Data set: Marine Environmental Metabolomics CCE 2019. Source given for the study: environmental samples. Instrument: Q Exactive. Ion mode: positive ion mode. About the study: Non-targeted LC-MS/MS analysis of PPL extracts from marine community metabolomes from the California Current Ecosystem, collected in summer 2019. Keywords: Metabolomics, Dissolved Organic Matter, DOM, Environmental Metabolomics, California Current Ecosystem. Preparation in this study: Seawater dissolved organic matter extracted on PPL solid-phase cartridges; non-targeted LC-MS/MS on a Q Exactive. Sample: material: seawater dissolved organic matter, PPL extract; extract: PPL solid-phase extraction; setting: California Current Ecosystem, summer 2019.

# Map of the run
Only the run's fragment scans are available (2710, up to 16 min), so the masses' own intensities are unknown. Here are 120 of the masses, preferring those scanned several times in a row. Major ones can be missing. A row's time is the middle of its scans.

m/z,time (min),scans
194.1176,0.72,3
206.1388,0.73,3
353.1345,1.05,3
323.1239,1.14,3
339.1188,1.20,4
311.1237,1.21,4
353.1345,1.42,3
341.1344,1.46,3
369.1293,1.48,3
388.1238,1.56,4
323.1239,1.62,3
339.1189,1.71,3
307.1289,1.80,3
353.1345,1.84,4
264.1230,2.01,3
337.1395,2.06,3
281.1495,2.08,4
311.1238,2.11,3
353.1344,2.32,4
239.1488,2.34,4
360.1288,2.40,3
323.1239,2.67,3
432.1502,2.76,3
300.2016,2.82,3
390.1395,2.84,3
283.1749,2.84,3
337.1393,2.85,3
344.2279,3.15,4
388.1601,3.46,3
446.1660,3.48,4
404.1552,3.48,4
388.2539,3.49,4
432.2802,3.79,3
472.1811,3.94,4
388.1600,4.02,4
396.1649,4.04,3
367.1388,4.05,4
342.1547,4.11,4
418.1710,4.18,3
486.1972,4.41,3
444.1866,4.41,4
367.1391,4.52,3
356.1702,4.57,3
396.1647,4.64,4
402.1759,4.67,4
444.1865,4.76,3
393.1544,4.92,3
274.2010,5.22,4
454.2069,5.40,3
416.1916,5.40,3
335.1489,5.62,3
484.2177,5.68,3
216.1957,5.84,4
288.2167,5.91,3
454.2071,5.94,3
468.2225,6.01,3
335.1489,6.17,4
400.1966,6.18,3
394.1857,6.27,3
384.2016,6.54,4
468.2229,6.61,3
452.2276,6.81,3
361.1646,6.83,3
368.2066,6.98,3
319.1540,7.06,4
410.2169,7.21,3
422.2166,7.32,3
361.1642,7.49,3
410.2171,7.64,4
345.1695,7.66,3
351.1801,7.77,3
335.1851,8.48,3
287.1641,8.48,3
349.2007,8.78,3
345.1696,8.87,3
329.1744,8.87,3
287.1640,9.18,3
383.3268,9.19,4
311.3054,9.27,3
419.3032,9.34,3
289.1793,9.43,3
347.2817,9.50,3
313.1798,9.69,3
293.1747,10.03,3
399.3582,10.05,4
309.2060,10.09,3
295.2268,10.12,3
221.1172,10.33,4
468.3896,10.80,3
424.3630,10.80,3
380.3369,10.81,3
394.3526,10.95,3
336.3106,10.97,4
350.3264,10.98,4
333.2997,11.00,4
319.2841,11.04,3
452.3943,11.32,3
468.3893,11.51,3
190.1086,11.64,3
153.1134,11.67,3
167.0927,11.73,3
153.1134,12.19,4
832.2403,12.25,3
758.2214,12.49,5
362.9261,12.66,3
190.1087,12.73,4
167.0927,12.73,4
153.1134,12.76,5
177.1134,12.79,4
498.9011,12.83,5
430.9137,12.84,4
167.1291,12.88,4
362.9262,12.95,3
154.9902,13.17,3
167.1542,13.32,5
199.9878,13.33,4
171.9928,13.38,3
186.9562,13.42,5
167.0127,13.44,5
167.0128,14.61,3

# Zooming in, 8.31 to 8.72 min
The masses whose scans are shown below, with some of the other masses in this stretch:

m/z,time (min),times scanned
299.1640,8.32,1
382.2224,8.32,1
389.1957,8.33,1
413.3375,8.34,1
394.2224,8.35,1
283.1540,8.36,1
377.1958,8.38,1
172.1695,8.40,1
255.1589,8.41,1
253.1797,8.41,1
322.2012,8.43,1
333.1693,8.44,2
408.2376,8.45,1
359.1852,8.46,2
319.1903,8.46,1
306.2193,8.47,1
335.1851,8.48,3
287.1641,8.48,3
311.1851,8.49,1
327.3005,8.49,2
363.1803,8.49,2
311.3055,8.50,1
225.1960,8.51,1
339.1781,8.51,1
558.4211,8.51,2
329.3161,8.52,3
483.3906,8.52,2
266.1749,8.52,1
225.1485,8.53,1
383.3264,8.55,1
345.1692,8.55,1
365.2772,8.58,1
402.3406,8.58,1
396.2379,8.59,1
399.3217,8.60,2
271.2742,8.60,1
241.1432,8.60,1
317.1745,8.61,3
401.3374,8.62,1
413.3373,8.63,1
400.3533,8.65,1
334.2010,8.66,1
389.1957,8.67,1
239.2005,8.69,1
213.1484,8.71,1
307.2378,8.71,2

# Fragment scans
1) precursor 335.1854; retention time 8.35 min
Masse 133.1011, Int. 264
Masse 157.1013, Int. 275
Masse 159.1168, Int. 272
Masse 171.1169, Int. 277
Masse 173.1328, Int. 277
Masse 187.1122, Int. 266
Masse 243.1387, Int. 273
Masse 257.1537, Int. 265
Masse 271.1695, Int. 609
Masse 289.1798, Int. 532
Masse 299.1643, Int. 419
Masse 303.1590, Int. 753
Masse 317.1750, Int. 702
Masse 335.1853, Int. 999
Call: Composition C19H27O5+; not identified further.
Peak assignments: m/z 133.1011 C10H13+ | m/z 157.1013 C12H13+ | m/z 159.1168 C12H15+ | m/z 171.1169 C13H15+ | m/z 173.1328 C13H17+ | m/z 187.1122 C13H15O+ | m/z 243.1387 C16H19O2+ (loss of C3H8O3) | m/z 257.1537 C17H21O2+ (loss of C2H6O3) | m/z 271.1695 C18H23O2+ (loss of CH2O2 + H2O) | m/z 289.1798 C18H25O3+ (loss of CH2O2) | m/z 299.1643 C19H23O3+ (loss of 2 H2O) | m/z 317.1750 C19H25O4+ (loss of H2O) | m/z 335.1853 C19H27O5+ precursor

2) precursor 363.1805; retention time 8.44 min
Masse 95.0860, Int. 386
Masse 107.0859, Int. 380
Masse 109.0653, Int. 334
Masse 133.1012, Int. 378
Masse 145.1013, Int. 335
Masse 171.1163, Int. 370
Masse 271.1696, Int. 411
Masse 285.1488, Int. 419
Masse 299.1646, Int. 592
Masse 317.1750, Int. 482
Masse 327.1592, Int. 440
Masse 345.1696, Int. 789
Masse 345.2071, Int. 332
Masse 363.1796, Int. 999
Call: C20H27O6+; most likely C20H26O6 as [M+H]+. No structure assigned.
Peak assignments: m/z 95.0860 C7H11+ | m/z 107.0859 C8H11+ | m/z 109.0653 C7H9O+ | m/z 133.1012 C10H13+ | m/z 145.1013 C11H13+ | m/z 271.1696 C18H23O2+ (loss of C2H4O4) | m/z 285.1488 C18H21O3+ (loss of C2H6O3) | m/z 299.1646 C19H23O3+ (loss of CH2O2 + H2O) | m/z 317.1750 C19H25O4+ (loss of CH2O2) | m/z 327.1592 C20H23O4+ (loss of 2 H2O) | m/z 363.1796 C20H27O6+ precursor

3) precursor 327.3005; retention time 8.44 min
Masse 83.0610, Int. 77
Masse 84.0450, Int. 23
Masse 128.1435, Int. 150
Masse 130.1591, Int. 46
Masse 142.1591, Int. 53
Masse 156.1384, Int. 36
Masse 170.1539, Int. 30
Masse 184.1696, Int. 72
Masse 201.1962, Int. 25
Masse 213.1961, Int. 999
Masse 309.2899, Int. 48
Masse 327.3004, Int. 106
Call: C19H39N2O2+; most likely C19H38N2O2 as [M+H]+. No structure assigned.
Peak assignments: m/z 83.0610 C4H7N2+ | m/z 128.1435 C8H18N+ | m/z 130.1591 C8H20N+ | m/z 142.1591 C9H20N+ | m/z 184.1696 C11H22NO+ | m/z 213.1961 C12H25N2O+ | m/z 327.3004 C19H39N2O2+ precursor

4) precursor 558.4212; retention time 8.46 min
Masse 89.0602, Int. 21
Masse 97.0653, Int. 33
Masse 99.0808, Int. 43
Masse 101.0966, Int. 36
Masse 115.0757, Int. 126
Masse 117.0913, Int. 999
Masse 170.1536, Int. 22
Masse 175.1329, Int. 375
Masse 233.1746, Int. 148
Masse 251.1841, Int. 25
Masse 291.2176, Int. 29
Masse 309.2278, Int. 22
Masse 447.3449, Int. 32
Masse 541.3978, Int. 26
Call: [M+NH4]+ of C27H56O10; best candidate, uncertain: PPG (9), CC(O)COC(C)COC(C)COC(C)COC(C)COC(C)COC(C)COC(C)COC(C)CO. Likely class: Organooxygen compounds.
Structure candidates for C27H56O10 [M+NH4]+, most likely first: PPG (9), CC(O)COC(C)COC(C)COC(C)COC(C)COC(C)COC(C)COC(C)COC(C)CO, p=0.66 | none of these, p=0.34
Peak assignments: m/z 99.0808 C6H11O+ | m/z 115.0757 C6H11O2+ | m/z 117.0913 C6H13O2+ | m/z 175.1329 C9H19O3+ | m/z 233.1746 C12H25O4+

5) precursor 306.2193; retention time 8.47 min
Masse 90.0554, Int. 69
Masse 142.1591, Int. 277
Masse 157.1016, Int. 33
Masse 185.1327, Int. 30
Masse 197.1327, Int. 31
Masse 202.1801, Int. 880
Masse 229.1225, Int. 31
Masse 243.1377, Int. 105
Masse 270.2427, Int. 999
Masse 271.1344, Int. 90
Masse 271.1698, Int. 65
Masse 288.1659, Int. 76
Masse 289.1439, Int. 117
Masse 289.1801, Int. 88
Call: Losses from the precursor: HCl to 270.2427. By mass alone: 142.1591 C9H20N+, 90.0554 C3H8NO2+.

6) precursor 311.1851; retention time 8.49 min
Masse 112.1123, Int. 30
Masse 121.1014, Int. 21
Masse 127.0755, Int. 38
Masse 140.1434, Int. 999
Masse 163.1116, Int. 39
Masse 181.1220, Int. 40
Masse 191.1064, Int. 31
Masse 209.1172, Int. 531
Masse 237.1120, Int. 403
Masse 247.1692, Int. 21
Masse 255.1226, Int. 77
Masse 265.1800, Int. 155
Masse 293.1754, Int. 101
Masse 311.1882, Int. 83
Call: C17H27O5+; most likely C17H26O5 as [M+H]+. No structure assigned.
Peak assignments: m/z 181.1220 C11H17O2+ | m/z 209.1172 C12H17O3+ | m/z 237.1120 C13H17O4+ (loss of C4H10O) | m/z 255.1226 C13H19O5+ (loss of C4H8) | m/z 265.1800 C16H25O3+ (loss of CH2O2) | m/z 293.1754 C17H25O4+ (loss of H2O) | m/z 311.1882 C17H27O5+ precursor

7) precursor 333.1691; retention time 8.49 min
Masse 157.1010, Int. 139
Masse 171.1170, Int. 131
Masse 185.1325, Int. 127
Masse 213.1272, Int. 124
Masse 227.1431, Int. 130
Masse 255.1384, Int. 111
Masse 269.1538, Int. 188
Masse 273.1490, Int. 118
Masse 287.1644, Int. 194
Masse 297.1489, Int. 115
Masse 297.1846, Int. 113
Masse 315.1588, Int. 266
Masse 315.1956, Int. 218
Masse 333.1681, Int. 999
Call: Losses from the precursor: H2O to 315.1588, CH2O2 to 287.1644, CH2O2 + H2O to 269.1538, C6H10O5 to 171.1170. By mass alone: 171.1170 C13H15+.

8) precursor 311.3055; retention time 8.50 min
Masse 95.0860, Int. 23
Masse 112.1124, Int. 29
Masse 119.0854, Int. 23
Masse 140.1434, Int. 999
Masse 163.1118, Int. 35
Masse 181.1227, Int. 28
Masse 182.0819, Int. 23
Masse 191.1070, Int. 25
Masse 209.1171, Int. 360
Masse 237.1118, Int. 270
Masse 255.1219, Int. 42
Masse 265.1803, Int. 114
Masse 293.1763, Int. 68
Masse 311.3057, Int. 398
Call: Composition C19H39N2O+; not identified further. Another ion of the same compound would help confirm this.
Peak assignments: m/z 140.1434 C9H18N+ | m/z 311.3057 C19H39N2O+ precursor

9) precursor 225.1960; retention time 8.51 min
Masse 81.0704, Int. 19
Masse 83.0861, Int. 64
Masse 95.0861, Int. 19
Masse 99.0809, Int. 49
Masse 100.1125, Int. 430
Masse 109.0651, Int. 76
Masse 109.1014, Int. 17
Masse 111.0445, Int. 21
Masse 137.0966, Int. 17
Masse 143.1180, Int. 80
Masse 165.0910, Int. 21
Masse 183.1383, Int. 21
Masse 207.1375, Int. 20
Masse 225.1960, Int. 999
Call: [M+H]+ of C13H24N2O; best candidate, uncertain: Dicyclohexylurea, O=C(NC1CCCCC1)NC1CCCCC1.
Structure candidates for C13H24N2O [M+H]+, most likely first: Dicyclohexylurea, O=C(NC1CCCCC1)NC1CCCCC1, p=0.70 | none of these, p=0.30
Peak assignments: m/z 81.0704 C6H9+ | m/z 83.0861 C6H11+ | m/z 95.0861 C7H11+ | m/z 99.0809 C6H11O+ | m/z 100.1125 C6H14N+ | m/z 109.0651 C7H9O+ | m/z 109.1014 C8H13+ | m/z 137.0966 C9H13O+ (loss of C4H12N2) | m/z 143.1180 C7H15N2O+ (loss of C6H10) | m/z 225.1960 C13H25N2O+ precursor

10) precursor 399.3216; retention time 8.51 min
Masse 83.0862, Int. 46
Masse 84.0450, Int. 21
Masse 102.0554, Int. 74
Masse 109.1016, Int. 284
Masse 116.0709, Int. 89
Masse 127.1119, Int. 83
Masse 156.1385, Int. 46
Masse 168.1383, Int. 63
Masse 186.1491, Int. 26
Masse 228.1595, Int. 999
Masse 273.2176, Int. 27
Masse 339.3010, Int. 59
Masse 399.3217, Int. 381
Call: Tentative composition C22H43N2O4+.
Peak assignments: m/z 83.0862 C6H11+ | m/z 102.0554 C4H8NO2+ | m/z 109.1016 C8H13+ | m/z 116.0709 C5H10NO2+ | m/z 127.1119 C8H15O+ | m/z 156.1385 C9H18NO+ | m/z 168.1383 C10H18NO+ | m/z 228.1595 C12H22NO3+ | m/z 339.3010 C20H39N2O2+ (loss of C2H4O2) | m/z 399.3217 C22H43N2O4+ precursor

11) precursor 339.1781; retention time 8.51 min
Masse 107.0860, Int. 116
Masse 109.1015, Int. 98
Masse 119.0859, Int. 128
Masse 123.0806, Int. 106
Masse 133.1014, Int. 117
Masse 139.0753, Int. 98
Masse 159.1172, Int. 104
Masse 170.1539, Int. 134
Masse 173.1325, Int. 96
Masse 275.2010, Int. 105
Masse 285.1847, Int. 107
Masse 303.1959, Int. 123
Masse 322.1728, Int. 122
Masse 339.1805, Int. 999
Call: C16H28NaO6+; most likely C16H28O6 as [M+Na]+. No structure assigned. Another ion of the same compound would help confirm this.
Peak assignments: m/z 107.0860 C8H11+ | m/z 109.1015 C8H13+ | m/z 119.0859 C9H11+ | m/z 123.0806 C8H11O+ | m/z 133.1014 C10H13+ | m/z 139.0753 C8H11O2+ | m/z 159.1172 C12H15+ | m/z 173.1325 C13H17+ | m/z 339.1805 C16H28NaO6+ precursor

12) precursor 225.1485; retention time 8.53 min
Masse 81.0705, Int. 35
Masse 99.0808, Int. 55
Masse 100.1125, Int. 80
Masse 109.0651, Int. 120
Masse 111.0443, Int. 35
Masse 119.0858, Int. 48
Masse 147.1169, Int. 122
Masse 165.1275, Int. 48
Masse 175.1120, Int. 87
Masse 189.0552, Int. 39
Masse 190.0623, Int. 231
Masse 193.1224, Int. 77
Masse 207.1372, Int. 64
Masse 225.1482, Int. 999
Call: C13H21O3+; most likely C13H20O3 as [M+H]+. No structure assigned.
Peak assignments: m/z 81.0705 C6H9+ | m/z 99.0808 C6H11O+ | m/z 109.0651 C7H9O+ | m/z 111.0443 C6H7O2+ | m/z 119.0858 C9H11+ | m/z 147.1169 C11H15+ (loss of C2H6O3) | m/z 165.1275 C11H17O+ (loss of C2H4O2) | m/z 175.1120 C12H15O+ | m/z 193.1224 C12H17O2+ (loss of CH4O) | m/z 225.1482 C13H21O3+ precursor

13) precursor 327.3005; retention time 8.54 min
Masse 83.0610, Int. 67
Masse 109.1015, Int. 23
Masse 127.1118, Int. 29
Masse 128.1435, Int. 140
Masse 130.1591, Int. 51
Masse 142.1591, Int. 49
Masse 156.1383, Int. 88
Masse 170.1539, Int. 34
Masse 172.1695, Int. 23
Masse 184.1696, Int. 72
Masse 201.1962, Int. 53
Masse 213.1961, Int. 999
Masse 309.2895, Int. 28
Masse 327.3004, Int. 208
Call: C19H39N2O2+; most likely C19H38N2O2 as [M+H]+. No structure assigned.
Peak assignments: m/z 83.0610 C4H7N2+ | m/z 128.1435 C8H18N+ | m/z 130.1591 C8H20N+ | m/z 142.1591 C9H20N+ | m/z 156.1383 C9H18NO+ | m/z 184.1696 C11H22NO+ | m/z 201.1962 C11H25N2O+ | m/z 213.1961 C12H25N2O+ | m/z 327.3004 C19H39N2O2+ precursor

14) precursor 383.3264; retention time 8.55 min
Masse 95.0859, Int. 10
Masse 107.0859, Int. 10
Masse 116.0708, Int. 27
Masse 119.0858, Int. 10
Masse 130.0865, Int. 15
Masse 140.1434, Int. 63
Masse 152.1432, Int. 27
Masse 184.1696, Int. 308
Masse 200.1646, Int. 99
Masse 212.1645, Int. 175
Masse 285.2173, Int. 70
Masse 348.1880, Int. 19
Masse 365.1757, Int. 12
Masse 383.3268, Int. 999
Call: Formula candidates: C22H43N2O3+ 0.76. The first would be C22H42N2O3 as [M+H]+. Assuming C22H43N2O3+: assigned ions: 285.2173 C15H29N2O3+, 212.1645 C12H22NO2+, 200.1646 C11H22NO2+, 184.1696 C11H22NO+, 152.1432 C10H18N+, 140.1434 C9H18N+, 130.0865 C6H12NO2+, 116.0708 C5H10NO2+.

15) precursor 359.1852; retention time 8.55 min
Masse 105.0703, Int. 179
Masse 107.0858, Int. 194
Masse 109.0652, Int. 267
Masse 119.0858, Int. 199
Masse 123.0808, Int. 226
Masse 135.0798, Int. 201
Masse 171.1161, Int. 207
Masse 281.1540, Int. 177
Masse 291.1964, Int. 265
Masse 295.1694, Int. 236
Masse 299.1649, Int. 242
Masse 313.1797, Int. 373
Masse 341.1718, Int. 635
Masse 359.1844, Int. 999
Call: Composition C21H27O5+; not identified further.
Peak assignments: m/z 105.0703 C8H9+ | m/z 107.0858 C8H11+ | m/z 109.0652 C7H9O+ | m/z 119.0858 C9H11+ | m/z 123.0808 C8H11O+ | m/z 281.1540 C19H21O2+ (loss of C2H6O3) | m/z 295.1694 C20H23O2+ (loss of CH2O2 + H2O) | m/z 299.1649 C19H23O3+ (loss of C2H4O2) | m/z 359.1844 C21H27O5+ precursor

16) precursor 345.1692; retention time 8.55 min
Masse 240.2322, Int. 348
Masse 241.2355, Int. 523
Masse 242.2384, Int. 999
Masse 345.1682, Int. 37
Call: Composition C20H25O5+; not identified further. This scan alone may not settle the call. Some main peaks are unassigned, so the spectrum may be mixed.

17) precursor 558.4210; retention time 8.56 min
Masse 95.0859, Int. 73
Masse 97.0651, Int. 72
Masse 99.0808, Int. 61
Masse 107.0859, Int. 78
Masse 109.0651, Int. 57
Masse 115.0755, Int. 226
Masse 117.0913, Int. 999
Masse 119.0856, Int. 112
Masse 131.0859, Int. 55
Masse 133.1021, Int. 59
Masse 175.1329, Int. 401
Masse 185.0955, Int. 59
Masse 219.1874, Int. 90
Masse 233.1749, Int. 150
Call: [M+NH4]+ of C27H56O10; probably PPG (9), CC(O)COC(C)COC(C)COC(C)COC(C)COC(C)COC(C)COC(C)COC(C)CO or a near isomer.
Structure candidates for C27H56O10 [M+NH4]+, most likely first: PPG (9), CC(O)COC(C)COC(C)COC(C)COC(C)COC(C)COC(C)COC(C)COC(C)CO, p=0.33 | none of these, p=0.67
Peak assignments: m/z 95.0859 C7H11+ | m/z 97.0651 C6H9O+ | m/z 99.0808 C6H11O+ | m/z 107.0859 C8H11+ | m/z 109.0651 C7H9O+ | m/z 115.0755 C6H11O2+ | m/z 117.0913 C6H13O2+ | m/z 119.0856 C9H11+ | m/z 131.0859 C10H11+ | m/z 133.1021 C10H13+ | m/z 175.1329 C9H19O3+ | m/z 233.1749 C12H25O4+

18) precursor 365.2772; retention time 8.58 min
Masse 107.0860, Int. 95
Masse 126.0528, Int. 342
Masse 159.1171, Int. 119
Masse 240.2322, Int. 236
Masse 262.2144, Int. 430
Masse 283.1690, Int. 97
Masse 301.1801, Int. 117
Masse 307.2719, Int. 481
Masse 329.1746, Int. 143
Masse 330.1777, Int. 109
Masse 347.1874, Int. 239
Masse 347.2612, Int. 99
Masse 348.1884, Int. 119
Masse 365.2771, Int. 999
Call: Tentative composition C19H38N2NaO3+. This scan alone may not settle the call.
Peak assignments: m/z 107.0860 C8H11+ | m/z 126.0528 C4H9NNaO2+ | m/z 159.1171 C12H15+ | m/z 240.2322 C15H30NO+ | m/z 262.2144 C15H29NNaO+ | m/z 365.2771 C19H38N2NaO3+ precursor

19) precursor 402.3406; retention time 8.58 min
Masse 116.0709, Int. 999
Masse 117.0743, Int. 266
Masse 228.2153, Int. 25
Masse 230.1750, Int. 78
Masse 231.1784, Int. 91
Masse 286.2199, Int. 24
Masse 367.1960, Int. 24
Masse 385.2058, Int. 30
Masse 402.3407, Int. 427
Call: Formula candidates: C23H48NO2S+ 0.34. By mass alone: 116.0709 C5H10NO2+.

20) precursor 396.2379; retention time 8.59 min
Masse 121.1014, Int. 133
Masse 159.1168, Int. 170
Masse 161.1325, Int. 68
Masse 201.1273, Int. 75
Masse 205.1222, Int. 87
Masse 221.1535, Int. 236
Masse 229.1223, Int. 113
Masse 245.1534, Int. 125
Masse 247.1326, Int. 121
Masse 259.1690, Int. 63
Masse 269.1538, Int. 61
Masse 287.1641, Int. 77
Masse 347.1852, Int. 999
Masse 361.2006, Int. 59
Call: C21H34NO6+; most likely C21H30O6 as [M+NH4]+. No structure assigned.

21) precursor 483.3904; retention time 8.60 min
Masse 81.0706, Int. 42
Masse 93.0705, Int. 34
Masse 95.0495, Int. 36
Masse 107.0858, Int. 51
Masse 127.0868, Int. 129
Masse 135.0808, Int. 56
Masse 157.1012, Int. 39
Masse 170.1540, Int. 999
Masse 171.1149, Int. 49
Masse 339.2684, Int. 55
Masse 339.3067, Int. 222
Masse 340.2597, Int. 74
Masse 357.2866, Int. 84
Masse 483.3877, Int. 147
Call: Formula candidates: C26H51N4O4+ 0.33. By mass alone: 135.0808 C9H11O+, 127.0868 C6H11N2O+, 107.0858 C8H11+.

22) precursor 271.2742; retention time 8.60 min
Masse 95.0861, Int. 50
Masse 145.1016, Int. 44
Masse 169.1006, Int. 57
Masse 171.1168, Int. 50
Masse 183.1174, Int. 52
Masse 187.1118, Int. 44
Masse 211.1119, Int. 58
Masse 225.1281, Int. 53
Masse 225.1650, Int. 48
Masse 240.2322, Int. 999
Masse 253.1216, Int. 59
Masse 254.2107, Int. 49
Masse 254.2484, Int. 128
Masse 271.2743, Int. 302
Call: Formula candidates: C16H35N2O+ 0.82. The first would be C16H34N2O as [M+H]+. Assuming C16H35N2O+: assigned ions: 254.2484 C16H32NO+, 240.2322 C15H30NO+, 95.0861 C7H11+. Losses from the precursor: NH3 to 254.2484, CH5N to 240.2322.

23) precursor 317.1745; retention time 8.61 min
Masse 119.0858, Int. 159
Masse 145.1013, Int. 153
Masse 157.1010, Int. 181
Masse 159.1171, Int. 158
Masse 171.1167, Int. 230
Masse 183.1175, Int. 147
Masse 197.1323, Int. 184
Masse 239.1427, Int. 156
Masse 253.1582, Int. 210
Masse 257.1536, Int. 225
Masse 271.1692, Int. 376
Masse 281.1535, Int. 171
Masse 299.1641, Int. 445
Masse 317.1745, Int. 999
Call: C19H25O4+; most likely C19H24O4 as [M+H]+. No structure assigned.
Peak assignments: m/z 119.0858 C9H11+ | m/z 145.1013 C11H13+ | m/z 157.1010 C12H13+ | m/z 159.1171 C12H15+ | m/z 171.1167 C13H15+ | m/z 183.1175 C14H15+ | m/z 197.1323 C15H17+ | m/z 257.1536 C17H21O2+ (loss of C2H4O2) | m/z 271.1692 C18H23O2+ (loss of CH2O2) | m/z 317.1745 C19H25O4+ precursor

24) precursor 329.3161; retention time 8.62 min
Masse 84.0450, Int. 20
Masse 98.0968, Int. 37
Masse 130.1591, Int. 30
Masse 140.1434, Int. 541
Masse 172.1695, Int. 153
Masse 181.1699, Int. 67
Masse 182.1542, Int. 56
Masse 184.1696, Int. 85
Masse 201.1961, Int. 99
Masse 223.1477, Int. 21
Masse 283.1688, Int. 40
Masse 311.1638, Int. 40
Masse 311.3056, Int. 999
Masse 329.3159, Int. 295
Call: C19H41N2O2+; most likely C19H40N2O2 as [M+H]+. No structure assigned.

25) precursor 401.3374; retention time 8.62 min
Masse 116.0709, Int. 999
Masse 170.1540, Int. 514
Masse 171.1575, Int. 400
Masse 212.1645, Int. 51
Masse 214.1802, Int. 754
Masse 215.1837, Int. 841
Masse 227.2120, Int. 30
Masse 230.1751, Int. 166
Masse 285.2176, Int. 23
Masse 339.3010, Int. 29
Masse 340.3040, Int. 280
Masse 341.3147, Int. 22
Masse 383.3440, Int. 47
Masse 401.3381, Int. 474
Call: Tentative composition C22H45N2O4+. This spectrum alone may not be enough to confirm it.
Peak assignments: m/z 116.0709 C5H10NO2+ | m/z 170.1540 C10H20NO+ | m/z 212.1645 C12H22NO2+ | m/z 214.1802 C12H24NO2+ | m/z 230.1751 C12H24NO3+ | m/z 401.3381 C22H45N2O4+ precursor

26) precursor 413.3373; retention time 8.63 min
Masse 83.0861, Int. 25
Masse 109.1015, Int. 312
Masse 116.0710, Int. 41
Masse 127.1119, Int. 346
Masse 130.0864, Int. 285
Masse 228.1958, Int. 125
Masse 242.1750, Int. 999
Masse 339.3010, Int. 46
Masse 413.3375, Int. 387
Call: By mass alone: 130.0864 C6H12NO2+, 127.1119 C8H15O+, 109.1015 C8H13+.

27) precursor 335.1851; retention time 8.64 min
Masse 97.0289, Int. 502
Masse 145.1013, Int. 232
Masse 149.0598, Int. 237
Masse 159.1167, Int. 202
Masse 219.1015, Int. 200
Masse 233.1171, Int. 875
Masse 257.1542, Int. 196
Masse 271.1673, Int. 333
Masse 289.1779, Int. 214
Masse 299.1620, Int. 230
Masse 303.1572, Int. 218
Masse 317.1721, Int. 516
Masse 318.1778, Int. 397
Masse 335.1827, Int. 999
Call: By mass alone: 145.1013 C11H13+, 97.0289 C5H5O2+.

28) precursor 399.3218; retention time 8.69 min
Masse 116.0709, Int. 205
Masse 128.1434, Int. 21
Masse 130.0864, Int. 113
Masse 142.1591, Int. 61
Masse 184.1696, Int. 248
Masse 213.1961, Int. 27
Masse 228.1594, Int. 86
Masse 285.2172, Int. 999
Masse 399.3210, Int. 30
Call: Tentative composition C22H43N2O4+.

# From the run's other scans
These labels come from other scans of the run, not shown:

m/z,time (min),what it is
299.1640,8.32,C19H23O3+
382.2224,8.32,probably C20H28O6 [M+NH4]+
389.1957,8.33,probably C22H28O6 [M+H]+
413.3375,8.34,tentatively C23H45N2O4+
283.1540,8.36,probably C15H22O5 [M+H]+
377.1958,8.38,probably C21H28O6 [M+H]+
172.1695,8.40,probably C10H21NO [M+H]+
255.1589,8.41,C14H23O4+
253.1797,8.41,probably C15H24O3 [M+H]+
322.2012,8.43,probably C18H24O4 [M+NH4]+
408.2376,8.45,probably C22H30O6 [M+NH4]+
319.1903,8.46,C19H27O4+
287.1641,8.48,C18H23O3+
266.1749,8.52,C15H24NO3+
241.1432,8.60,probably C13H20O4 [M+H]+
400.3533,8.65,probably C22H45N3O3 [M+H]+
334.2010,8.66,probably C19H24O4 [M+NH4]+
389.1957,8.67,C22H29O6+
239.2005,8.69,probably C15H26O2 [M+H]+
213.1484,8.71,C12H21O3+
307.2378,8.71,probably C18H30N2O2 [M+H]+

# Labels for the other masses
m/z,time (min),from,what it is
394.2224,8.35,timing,probably [M+NH4]+ of the molecule that gives 377.1958 (C21H28O6)
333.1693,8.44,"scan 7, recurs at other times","unassigned (perhaps background, or a peak's tail)"
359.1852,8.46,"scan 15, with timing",probably [M+H-H2O]+ of the molecule that gives 377.1958 (C21H28O6)
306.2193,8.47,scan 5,unassigned
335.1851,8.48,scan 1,C19H27O5+
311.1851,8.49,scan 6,probably C17H26O5 [M+H]+
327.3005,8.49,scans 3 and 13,probably C19H38N2O2 [M+H]+
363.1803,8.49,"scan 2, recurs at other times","probably C20H26O6 [M+H]+ (perhaps background, or a peak's tail)"
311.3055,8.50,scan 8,probably C19H39N2O+
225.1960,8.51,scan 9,"tentatively Dicyclohexylurea, C13H24N2O [M+H]+, usually a lab contaminant"
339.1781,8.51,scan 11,probably C16H28O6 [M+Na]+
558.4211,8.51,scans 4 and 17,"likely PPG (9) or an isomer, C27H56O10 [M+NH4]+, usually a lab contaminant"
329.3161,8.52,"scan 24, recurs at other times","probably C19H40N2O2 [M+H]+ (perhaps background, or a peak's tail)"
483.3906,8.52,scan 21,unassigned
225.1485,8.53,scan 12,probably C13H20O3 [M+H]+
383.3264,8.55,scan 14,unassigned
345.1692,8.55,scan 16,probably C20H25O5+ (the spectrum may be mixed)
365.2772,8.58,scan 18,tentatively C19H38N2NaO3+
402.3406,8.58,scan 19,unassigned
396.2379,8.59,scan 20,probably C21H30O6 [M+NH4]+
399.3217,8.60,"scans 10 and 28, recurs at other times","tentatively C22H43N2O4+ (perhaps background, or a peak's tail)"
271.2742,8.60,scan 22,unassigned
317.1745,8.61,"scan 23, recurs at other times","probably C19H24O4 [M+H]+ (perhaps background, or a peak's tail)"
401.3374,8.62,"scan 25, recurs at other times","tentatively C22H45N2O4+ (perhaps background, or a peak's tail)"
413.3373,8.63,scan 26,unassigned

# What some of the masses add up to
- At 8.38 min, 3 masses probably come from one molecule, C21H28O6: 377.1958 [M+H]+, 394.2224 [M+NH4]+ and 359.1852 [M+H-H2O]+.